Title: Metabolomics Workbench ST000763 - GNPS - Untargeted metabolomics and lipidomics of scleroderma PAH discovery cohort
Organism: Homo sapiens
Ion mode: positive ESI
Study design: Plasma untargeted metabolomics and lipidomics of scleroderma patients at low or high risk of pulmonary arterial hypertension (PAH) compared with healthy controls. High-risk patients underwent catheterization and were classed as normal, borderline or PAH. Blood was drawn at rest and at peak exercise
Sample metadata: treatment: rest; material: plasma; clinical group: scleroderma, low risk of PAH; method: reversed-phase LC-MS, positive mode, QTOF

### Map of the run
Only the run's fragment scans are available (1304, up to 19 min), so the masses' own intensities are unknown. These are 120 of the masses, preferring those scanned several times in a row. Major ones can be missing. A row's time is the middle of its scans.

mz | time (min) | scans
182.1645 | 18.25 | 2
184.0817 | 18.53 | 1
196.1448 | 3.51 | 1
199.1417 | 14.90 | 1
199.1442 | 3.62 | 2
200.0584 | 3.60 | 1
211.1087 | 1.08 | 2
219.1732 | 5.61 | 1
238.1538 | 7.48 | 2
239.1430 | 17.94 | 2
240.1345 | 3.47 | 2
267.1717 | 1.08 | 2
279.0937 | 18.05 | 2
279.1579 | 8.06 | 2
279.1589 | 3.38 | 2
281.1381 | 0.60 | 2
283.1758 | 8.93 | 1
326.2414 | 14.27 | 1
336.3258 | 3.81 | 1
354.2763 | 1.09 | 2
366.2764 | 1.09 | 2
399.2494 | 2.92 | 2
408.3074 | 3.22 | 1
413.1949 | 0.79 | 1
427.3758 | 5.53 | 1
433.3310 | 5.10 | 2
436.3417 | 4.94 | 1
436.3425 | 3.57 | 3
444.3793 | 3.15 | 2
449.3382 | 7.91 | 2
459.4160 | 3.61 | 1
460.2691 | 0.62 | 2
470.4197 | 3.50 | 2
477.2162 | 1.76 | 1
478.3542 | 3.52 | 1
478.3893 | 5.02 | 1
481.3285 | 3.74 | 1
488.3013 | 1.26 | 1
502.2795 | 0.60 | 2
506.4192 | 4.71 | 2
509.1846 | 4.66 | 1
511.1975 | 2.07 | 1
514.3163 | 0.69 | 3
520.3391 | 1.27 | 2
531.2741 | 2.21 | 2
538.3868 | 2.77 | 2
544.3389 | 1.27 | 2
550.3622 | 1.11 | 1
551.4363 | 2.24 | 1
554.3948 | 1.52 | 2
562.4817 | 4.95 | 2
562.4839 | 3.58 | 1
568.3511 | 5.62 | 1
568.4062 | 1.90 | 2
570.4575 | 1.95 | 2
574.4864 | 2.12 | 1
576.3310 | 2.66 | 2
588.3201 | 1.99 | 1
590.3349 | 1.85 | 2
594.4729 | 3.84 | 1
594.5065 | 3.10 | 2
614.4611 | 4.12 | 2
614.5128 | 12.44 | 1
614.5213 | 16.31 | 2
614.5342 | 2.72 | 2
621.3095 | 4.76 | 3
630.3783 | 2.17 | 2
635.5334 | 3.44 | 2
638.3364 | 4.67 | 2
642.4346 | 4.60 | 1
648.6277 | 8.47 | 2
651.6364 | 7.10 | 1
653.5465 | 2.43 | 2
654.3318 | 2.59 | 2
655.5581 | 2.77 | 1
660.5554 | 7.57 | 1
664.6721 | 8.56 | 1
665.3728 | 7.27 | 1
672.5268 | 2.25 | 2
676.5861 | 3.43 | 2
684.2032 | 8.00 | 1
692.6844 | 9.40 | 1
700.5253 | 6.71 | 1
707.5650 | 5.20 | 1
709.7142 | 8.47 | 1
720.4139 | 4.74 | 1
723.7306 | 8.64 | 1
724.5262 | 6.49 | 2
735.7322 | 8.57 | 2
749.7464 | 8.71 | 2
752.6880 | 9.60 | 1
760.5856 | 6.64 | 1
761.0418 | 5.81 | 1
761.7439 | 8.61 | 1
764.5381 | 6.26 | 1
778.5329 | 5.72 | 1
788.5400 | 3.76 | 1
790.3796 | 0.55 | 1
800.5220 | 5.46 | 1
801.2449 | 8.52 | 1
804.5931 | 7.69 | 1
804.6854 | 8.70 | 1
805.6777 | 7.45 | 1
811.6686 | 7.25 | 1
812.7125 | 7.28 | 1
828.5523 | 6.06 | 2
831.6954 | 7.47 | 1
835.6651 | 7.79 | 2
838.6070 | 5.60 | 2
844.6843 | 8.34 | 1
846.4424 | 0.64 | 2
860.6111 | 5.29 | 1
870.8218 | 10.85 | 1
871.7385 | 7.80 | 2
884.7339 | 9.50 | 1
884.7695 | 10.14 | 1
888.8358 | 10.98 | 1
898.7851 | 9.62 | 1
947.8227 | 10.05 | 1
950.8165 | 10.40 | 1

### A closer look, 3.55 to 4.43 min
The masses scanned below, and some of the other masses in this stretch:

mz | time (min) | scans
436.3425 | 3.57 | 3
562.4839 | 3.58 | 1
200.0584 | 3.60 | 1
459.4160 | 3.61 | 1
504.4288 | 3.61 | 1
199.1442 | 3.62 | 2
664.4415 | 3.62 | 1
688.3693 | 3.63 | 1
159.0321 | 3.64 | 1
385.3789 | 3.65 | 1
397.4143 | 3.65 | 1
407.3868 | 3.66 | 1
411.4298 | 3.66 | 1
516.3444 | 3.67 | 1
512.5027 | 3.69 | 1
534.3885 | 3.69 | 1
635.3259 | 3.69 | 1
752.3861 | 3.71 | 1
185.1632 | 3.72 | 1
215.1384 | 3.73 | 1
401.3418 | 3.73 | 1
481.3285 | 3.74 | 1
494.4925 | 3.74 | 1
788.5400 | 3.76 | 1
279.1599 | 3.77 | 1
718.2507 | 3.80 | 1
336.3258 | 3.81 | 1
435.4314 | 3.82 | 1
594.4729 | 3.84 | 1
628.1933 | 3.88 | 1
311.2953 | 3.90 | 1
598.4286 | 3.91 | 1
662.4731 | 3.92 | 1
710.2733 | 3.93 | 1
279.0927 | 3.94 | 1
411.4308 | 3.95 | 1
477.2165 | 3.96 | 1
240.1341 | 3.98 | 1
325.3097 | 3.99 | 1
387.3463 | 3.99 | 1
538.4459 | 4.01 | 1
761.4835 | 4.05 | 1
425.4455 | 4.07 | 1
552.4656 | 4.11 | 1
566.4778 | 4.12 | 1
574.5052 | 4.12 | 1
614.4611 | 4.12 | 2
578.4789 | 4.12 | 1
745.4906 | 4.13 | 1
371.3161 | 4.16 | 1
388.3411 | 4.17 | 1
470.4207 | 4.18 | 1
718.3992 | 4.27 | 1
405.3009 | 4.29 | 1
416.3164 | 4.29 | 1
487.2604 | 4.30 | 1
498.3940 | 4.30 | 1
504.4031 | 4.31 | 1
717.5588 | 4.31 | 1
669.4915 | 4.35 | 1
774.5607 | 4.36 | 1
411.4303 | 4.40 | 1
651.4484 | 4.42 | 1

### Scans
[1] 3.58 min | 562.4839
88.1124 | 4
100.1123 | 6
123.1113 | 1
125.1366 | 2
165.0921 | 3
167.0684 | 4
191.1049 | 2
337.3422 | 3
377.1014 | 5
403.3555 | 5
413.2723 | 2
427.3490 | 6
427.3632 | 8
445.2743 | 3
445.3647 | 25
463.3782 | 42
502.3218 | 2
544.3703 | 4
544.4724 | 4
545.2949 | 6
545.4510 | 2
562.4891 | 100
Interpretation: Ranked ion formulas (unconfirmed): C35H64NO4+ 0.88. If right, neutral C35H63NO4, [M+H]+. If C35H64NO4+: fragments: 544.4724 C35H62NO3+, 463.3782 C29H51O4+, 445.3647 C29H49O3+, 403.3555 C27H47O2+, 165.0921 C10H13O2+, 100.1123 C6H14N+, 88.1124 C5H14N+.

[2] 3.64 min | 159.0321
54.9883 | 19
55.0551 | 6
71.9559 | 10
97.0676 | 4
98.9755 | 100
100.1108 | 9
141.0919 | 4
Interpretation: Reads as inorganic or metal-containing ion. (p = 0.80)

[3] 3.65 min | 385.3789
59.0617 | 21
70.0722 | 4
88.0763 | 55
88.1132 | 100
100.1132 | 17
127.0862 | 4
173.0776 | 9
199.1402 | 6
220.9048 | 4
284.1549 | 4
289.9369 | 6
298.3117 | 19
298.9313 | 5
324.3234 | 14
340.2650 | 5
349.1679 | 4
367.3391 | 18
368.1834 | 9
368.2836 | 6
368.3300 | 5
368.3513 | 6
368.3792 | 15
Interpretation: Ranked ion formulas (unconfirmed): C23H49N2O2+ 0.48. By mass alone: 100.1132 C6H14N+, 88.1132 C5H14N+, 88.0763 C4H10NO+.

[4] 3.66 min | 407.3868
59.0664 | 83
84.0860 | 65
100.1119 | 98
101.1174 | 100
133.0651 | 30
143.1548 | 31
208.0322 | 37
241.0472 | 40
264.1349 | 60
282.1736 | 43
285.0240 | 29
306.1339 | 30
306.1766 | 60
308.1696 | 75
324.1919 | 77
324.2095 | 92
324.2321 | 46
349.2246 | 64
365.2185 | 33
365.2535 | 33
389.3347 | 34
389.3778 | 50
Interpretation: Mass differences fit H2O to 389.3778. By mass alone: 143.1548 C8H19N2+, 100.1119 C6H14N+.

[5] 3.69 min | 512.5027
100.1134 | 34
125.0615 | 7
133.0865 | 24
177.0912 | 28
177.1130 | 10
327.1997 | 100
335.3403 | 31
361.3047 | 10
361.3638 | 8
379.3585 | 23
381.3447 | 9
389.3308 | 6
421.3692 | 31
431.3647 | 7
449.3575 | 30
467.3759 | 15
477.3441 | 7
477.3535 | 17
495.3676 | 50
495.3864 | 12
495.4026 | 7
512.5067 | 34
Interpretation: By mass alone: 133.0865 C6H13O3+. Often a marker: 133.0865 (polyethylene glycol unit); isomers are possible.

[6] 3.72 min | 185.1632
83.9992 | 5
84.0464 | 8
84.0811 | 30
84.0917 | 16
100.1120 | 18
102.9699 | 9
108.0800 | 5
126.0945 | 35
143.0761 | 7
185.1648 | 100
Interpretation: Ion formula probably C10H21N2O+. This scan alone may not settle the call.

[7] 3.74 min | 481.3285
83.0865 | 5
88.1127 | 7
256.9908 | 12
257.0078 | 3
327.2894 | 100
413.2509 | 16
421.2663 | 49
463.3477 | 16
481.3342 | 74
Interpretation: By mass alone: 88.1127 C5H14N+, 83.0865 C6H11+.

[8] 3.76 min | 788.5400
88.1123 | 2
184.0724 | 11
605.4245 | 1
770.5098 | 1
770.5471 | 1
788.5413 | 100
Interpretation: Ion C42H79NO10P+, likely [M+H]+ of C42H78NO10P; structure open. (p = 0.77). Class: Glycerophospholipids.
Peaks: 788.5413 = C42H79NO10P+ precursor; 184.0724 = C5H15NO4P+; 88.1123 = C5H14N+

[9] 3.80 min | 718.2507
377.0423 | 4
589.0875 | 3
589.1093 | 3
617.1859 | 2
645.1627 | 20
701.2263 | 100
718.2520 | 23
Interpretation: Ranked ion formulas (unconfirmed): C26H44N3O20+ 0.19. Mass differences fit NH3 to 701.2263.

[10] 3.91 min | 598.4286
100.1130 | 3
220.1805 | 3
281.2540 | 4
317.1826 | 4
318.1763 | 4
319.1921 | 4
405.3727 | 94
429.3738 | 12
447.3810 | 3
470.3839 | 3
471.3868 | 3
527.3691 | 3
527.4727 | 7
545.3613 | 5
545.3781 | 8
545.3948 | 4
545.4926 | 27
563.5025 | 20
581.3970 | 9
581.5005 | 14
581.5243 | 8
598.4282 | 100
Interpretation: Ion C33H60NO8+, likely [M+NH4]+ of C33H56O8; structure open. This scan alone may not settle the call. (p = 0.88).
Peaks: 598.4282 = C33H60NO8+ precursor; 429.3738 = C29H49O2+; 405.3727 = C27H49O2+; 319.1921 = C19H27O4+
Candidates for C33H56O8 [M+NH4]+, with the chance of each: CCCCCCCCCCCCCCCCCCCCCc1cc(O)cc(OC2OC(C(=O)O)C(O)C(O)C2O)c1 (in silico) (0.17); something else (0.83)

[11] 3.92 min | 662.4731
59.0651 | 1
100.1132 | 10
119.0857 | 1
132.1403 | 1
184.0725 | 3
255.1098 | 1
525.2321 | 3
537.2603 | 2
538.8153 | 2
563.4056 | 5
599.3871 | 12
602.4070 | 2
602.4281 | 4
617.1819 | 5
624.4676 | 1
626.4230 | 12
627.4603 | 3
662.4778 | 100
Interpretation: By mass alone: 119.0857 C9H11+, 100.1132 C6H14N+.

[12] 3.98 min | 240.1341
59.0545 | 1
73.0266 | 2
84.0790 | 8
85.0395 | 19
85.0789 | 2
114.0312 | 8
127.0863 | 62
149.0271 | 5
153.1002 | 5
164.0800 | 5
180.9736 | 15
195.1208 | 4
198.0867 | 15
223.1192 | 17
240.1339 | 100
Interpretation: Ranked ion formulas (unconfirmed): C11H18N3O3+ 0.11. Mass differences fit C3H6 to 198.0867. By mass alone: 85.0395 C3H5N2O+.

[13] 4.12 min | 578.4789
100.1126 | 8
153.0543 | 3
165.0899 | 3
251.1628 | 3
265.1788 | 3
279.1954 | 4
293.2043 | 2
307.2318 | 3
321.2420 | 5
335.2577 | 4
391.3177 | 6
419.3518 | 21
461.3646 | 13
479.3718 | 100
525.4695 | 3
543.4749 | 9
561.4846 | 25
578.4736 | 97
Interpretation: Ranked ion formulas (unconfirmed): C35H64NO5+ 0.44. By mass alone: 100.1126 C6H14N+.

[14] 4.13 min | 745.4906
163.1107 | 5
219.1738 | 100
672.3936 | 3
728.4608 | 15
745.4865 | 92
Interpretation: Tentatively CC(C)(C)c1cc(Cn2c(=O)n(Cc3cc(C(C)(C)C)c(O)c(C(C)(C)C)c3)c(=O)n(Cc3cc(C(C)(C)C)c(O)c(C(C)(C)C)c3)c2=O)ccc1O (C44H61N3O6, [M+NH4]+). (p = 0.67). Class: Benzene and substituted derivatives.
Peaks: 745.4865 = C44H65N4O6+ precursor; 728.4608 = C44H62N3O6+ (loss of NH3); 219.1738 = C15H23O+
Candidates for C44H61N3O6 [M+NH4]+, with the chance of each: CC(C)(C)c1cc(Cn2c(=O)n(Cc3cc(C(C)(C)C)c(O)c(C(C)(C)C)c3)c(=O)n(Cc3cc(C(C)(C)C)c(O)c(C(C)(C)C)c3)c2=O)ccc1O (0.67); something else (0.33)

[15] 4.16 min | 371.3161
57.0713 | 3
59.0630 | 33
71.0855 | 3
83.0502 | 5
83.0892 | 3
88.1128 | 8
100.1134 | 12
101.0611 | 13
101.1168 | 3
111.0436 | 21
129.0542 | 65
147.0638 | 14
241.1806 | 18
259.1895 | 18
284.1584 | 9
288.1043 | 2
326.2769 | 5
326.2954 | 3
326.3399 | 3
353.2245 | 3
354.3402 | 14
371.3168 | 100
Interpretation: Ion C22H43O4+, likely [M+H]+ of C22H42O4; structure open. (p = 0.92). Class: Fatty Acyls. This scan alone may not settle the call.
Peaks: 371.3168 = C22H43O4+ precursor; 259.1895 = C14H27O4+; 241.1806 = C14H25O3+; 129.0542 = C6H9O3+; 111.0436 = C6H7O2+; 83.0502 = C5H7O+; 71.0855 = C5H11+

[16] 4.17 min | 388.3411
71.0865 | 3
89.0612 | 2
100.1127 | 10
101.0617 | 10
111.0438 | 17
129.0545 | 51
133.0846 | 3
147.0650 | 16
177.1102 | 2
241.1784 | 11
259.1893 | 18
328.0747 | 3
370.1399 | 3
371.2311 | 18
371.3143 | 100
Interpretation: Comes out with scan 15, and the two masses fit one molecule, C22H42O4, as [M+H]+ there and [M+NH4]+ here. Likely Di(2-ethylhexyl) adipate, CCCCC(CC)COC(=O)CCCCC(=O)OCC(CC)CCCC (C22H42O4, [M+NH4]+). (p = 0.83). Class: Fatty Acyls.
Peaks: 371.3143 = C22H43O4+ (loss of NH3); 259.1893 = C14H27O4+; 147.0650 = C6H11O4+; 129.0545 = C6H9O3+; 111.0438 = C6H7O2+
Candidates for C22H42O4 [M+NH4]+, with the chance of each: Di(2-ethylhexyl) adipate, CCCCC(CC)COC(=O)CCCCC(=O)OCC(CC)CCCC (0.83); Dioctyl adipate, CCCCCCCCOC(=O)CCCCC(=O)OCCCCCCCC (0.07); something else (0.10)

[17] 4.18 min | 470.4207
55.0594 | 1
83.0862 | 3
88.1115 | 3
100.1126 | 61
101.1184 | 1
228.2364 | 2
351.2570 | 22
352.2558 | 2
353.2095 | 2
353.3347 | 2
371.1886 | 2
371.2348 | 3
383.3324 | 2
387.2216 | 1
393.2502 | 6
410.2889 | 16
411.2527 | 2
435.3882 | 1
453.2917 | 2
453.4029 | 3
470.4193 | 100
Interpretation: Ion formula C28H56NO4+; adduct and structure open. This scan alone may not settle the call. (p = 0.94).
Peaks: 470.4193 = C28H56NO4+ precursor; 100.1126 = C6H14N+; 88.1115 = C5H14N+; 83.0862 = C6H11+

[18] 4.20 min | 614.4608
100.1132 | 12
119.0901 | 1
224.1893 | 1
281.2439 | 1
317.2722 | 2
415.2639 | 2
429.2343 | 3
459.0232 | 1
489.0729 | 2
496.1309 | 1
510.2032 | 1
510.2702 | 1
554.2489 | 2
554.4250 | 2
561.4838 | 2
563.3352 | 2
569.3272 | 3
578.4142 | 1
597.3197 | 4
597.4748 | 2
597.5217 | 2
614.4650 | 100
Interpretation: By mass alone: 100.1132 C6H14N+.

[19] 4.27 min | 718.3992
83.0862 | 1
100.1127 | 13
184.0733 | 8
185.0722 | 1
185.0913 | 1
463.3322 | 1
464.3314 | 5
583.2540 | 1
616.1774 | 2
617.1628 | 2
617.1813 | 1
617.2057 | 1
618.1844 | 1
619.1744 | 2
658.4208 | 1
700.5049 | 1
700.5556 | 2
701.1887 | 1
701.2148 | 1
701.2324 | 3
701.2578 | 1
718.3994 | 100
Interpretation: By mass alone: 100.1127 C6H14N+, 83.0862 C6H11+.

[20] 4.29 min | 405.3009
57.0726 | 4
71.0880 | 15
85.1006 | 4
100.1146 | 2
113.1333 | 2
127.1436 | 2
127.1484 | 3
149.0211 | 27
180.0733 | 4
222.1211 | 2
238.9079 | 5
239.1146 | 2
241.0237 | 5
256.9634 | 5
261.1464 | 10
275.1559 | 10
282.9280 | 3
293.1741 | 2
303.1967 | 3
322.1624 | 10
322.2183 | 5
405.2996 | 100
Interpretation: Ion formula probably C25H41O4+.

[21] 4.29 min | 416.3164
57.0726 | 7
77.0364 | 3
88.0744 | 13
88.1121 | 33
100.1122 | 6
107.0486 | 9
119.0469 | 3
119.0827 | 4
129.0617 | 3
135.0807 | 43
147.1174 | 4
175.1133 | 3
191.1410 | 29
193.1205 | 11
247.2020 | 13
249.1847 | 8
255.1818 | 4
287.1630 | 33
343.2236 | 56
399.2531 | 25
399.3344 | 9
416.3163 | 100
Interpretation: Ion formula C26H42NO3+; adduct and structure open. This scan alone may not settle the call.

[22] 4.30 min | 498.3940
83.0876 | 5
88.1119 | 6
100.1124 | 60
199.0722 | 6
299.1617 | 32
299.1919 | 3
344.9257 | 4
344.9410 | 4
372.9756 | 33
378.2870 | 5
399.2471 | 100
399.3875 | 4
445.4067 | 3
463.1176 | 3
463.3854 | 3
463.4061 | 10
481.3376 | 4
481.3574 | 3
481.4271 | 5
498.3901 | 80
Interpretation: By mass alone: 100.1124 C6H14N+, 88.1119 C5H14N+.

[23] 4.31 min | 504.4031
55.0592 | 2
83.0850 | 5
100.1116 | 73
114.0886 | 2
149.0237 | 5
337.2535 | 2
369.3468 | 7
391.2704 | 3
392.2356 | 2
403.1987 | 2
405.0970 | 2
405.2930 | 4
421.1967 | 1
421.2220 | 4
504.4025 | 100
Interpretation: Ion formula probably C31H54NO4+. This scan alone may not settle the call. (p = 0.71).
Peaks: 504.4025 = C31H54NO4+ precursor; 149.0237 = C8H5O3+; 100.1116 = C6H14N+; 83.0850 = C6H11+

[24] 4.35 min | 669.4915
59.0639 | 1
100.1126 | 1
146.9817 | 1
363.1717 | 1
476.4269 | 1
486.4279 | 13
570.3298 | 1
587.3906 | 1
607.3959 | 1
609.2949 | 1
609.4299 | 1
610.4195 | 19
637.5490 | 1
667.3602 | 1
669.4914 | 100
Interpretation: Ion C35H71N2NaO6P+, likely [M+Na]+ of C35H71N2O6P; structure open. (p = 0.82). Class: Sphingolipids.
Peaks: 669.4914 = C35H71N2NaO6P+ precursor; 610.4195 = C32H62NNaO6P+ (loss of C3H9N); 476.4269 = C34H54N+; 100.1126 = C6H14N+

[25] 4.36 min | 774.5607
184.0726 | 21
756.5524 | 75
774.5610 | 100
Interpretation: Likely the lipid PC 34:2;O (C42H80NO9P, [M+H]+). (p = 0.75).
Peaks: 774.5610 = C42H81NO9P+ precursor; 756.5524 = C42H79NO8P+ (loss of H2O); 184.0726 = C5H15NO4P+

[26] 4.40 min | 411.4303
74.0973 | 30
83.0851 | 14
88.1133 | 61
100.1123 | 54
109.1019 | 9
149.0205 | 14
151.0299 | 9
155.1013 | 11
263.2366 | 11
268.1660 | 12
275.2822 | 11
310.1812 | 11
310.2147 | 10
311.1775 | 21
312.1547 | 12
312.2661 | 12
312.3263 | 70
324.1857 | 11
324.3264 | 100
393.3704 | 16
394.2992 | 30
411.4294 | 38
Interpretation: Ion formula probably C26H55N2O+. (p = 0.55).
Peaks: 411.4294 = C26H55N2O+ precursor; 324.3264 = C21H42NO+ (loss of C5H13N); 312.3263 = C20H42NO+ (loss of C6H13N); 109.1019 = C8H13+; 100.1123 = C6H14N+; 88.1133 = C5H14N+; 83.0851 = C6H11+; 74.0973 = C4H12N+
Candidates for C26H55N2O [M]+, with the chance of each: diethyl-methyl-[3-(octadecanoylamino)propyl]azanium, CCCCCCCCCCCCCCCCCC(=O)NCCC[N+](C)(CC)CC (0.16); something else (0.84)

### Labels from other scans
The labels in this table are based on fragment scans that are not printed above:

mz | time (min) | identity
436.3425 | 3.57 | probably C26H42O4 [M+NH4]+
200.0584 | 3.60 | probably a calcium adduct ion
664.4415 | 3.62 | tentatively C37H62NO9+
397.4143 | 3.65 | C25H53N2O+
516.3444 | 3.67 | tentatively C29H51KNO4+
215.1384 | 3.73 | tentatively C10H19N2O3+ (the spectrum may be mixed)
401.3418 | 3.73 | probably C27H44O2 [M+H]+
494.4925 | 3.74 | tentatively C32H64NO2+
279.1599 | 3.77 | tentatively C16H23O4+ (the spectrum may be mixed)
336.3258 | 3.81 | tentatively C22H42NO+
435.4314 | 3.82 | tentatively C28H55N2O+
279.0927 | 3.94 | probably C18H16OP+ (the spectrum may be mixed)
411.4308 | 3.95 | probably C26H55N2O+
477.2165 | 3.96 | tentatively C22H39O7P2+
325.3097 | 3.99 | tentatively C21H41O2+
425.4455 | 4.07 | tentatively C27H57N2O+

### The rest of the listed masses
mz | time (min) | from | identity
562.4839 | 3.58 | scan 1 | not assigned
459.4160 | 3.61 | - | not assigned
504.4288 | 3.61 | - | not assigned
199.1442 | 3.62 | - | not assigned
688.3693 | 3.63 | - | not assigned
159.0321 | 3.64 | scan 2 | probably an inorganic or metal-containing ion
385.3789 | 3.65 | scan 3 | not assigned
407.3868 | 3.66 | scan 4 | not assigned
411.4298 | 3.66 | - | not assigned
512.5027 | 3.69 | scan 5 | not assigned
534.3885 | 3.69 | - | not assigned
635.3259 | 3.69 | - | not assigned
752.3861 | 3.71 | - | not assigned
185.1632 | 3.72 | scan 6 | tentatively C10H21N2O+
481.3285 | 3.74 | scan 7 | not assigned
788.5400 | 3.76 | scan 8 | probably C42H78NO10P [M+H]+
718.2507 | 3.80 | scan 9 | not assigned
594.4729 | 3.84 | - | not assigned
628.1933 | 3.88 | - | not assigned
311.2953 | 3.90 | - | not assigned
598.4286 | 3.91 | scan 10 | probably C33H56O8 [M+NH4]+
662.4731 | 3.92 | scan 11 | not assigned
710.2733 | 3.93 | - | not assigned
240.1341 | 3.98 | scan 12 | not assigned
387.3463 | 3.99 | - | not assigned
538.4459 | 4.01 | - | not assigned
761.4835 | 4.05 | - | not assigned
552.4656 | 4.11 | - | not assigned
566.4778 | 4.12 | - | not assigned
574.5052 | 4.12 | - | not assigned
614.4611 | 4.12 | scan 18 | not assigned
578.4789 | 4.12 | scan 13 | not assigned
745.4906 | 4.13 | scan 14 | tentatively CC(C)(C)c1cc(Cn2c(=O)n(Cc3cc(C(C)(C)C)c(O)c(C(C)(C)C)c3)c(=O)n(Cc3cc(C(C)(C)C)c(O)c(C(C)(C)C)c3)c2=O)ccc1O, C44H61N3O6 [M+NH4]+, usually a lab contaminant
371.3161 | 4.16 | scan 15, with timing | probably [M+H]+ of the molecule that gives 388.3411 (likely Di(2-ethylhexyl) adipate), usually a lab contaminant
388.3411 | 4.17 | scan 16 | likely Di(2-ethylhexyl) adipate, C22H42O4 [M+NH4]+, usually a lab contaminant
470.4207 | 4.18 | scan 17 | probably C28H56NO4+
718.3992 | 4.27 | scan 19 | not assigned
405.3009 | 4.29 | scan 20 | tentatively C25H41O4+
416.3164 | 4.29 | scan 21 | probably C26H42NO3+
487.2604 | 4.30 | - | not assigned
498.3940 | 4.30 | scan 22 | not assigned
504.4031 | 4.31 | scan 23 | tentatively C31H54NO4+
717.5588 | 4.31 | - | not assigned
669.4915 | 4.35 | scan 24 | probably C35H71N2O6P [M+Na]+
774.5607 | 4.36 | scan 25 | likely PC 34:2;O, C42H80NO9P [M+H]+
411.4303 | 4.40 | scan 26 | tentatively C26H55N2O+
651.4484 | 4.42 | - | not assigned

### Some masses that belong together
- At 4.17 min, 2 masses probably come from one molecule, likely Di(2-ethylhexyl) adipate (C22H42O4), usually a lab contaminant: 388.3411 [M+NH4]+ and 371.3161 [M+H]+.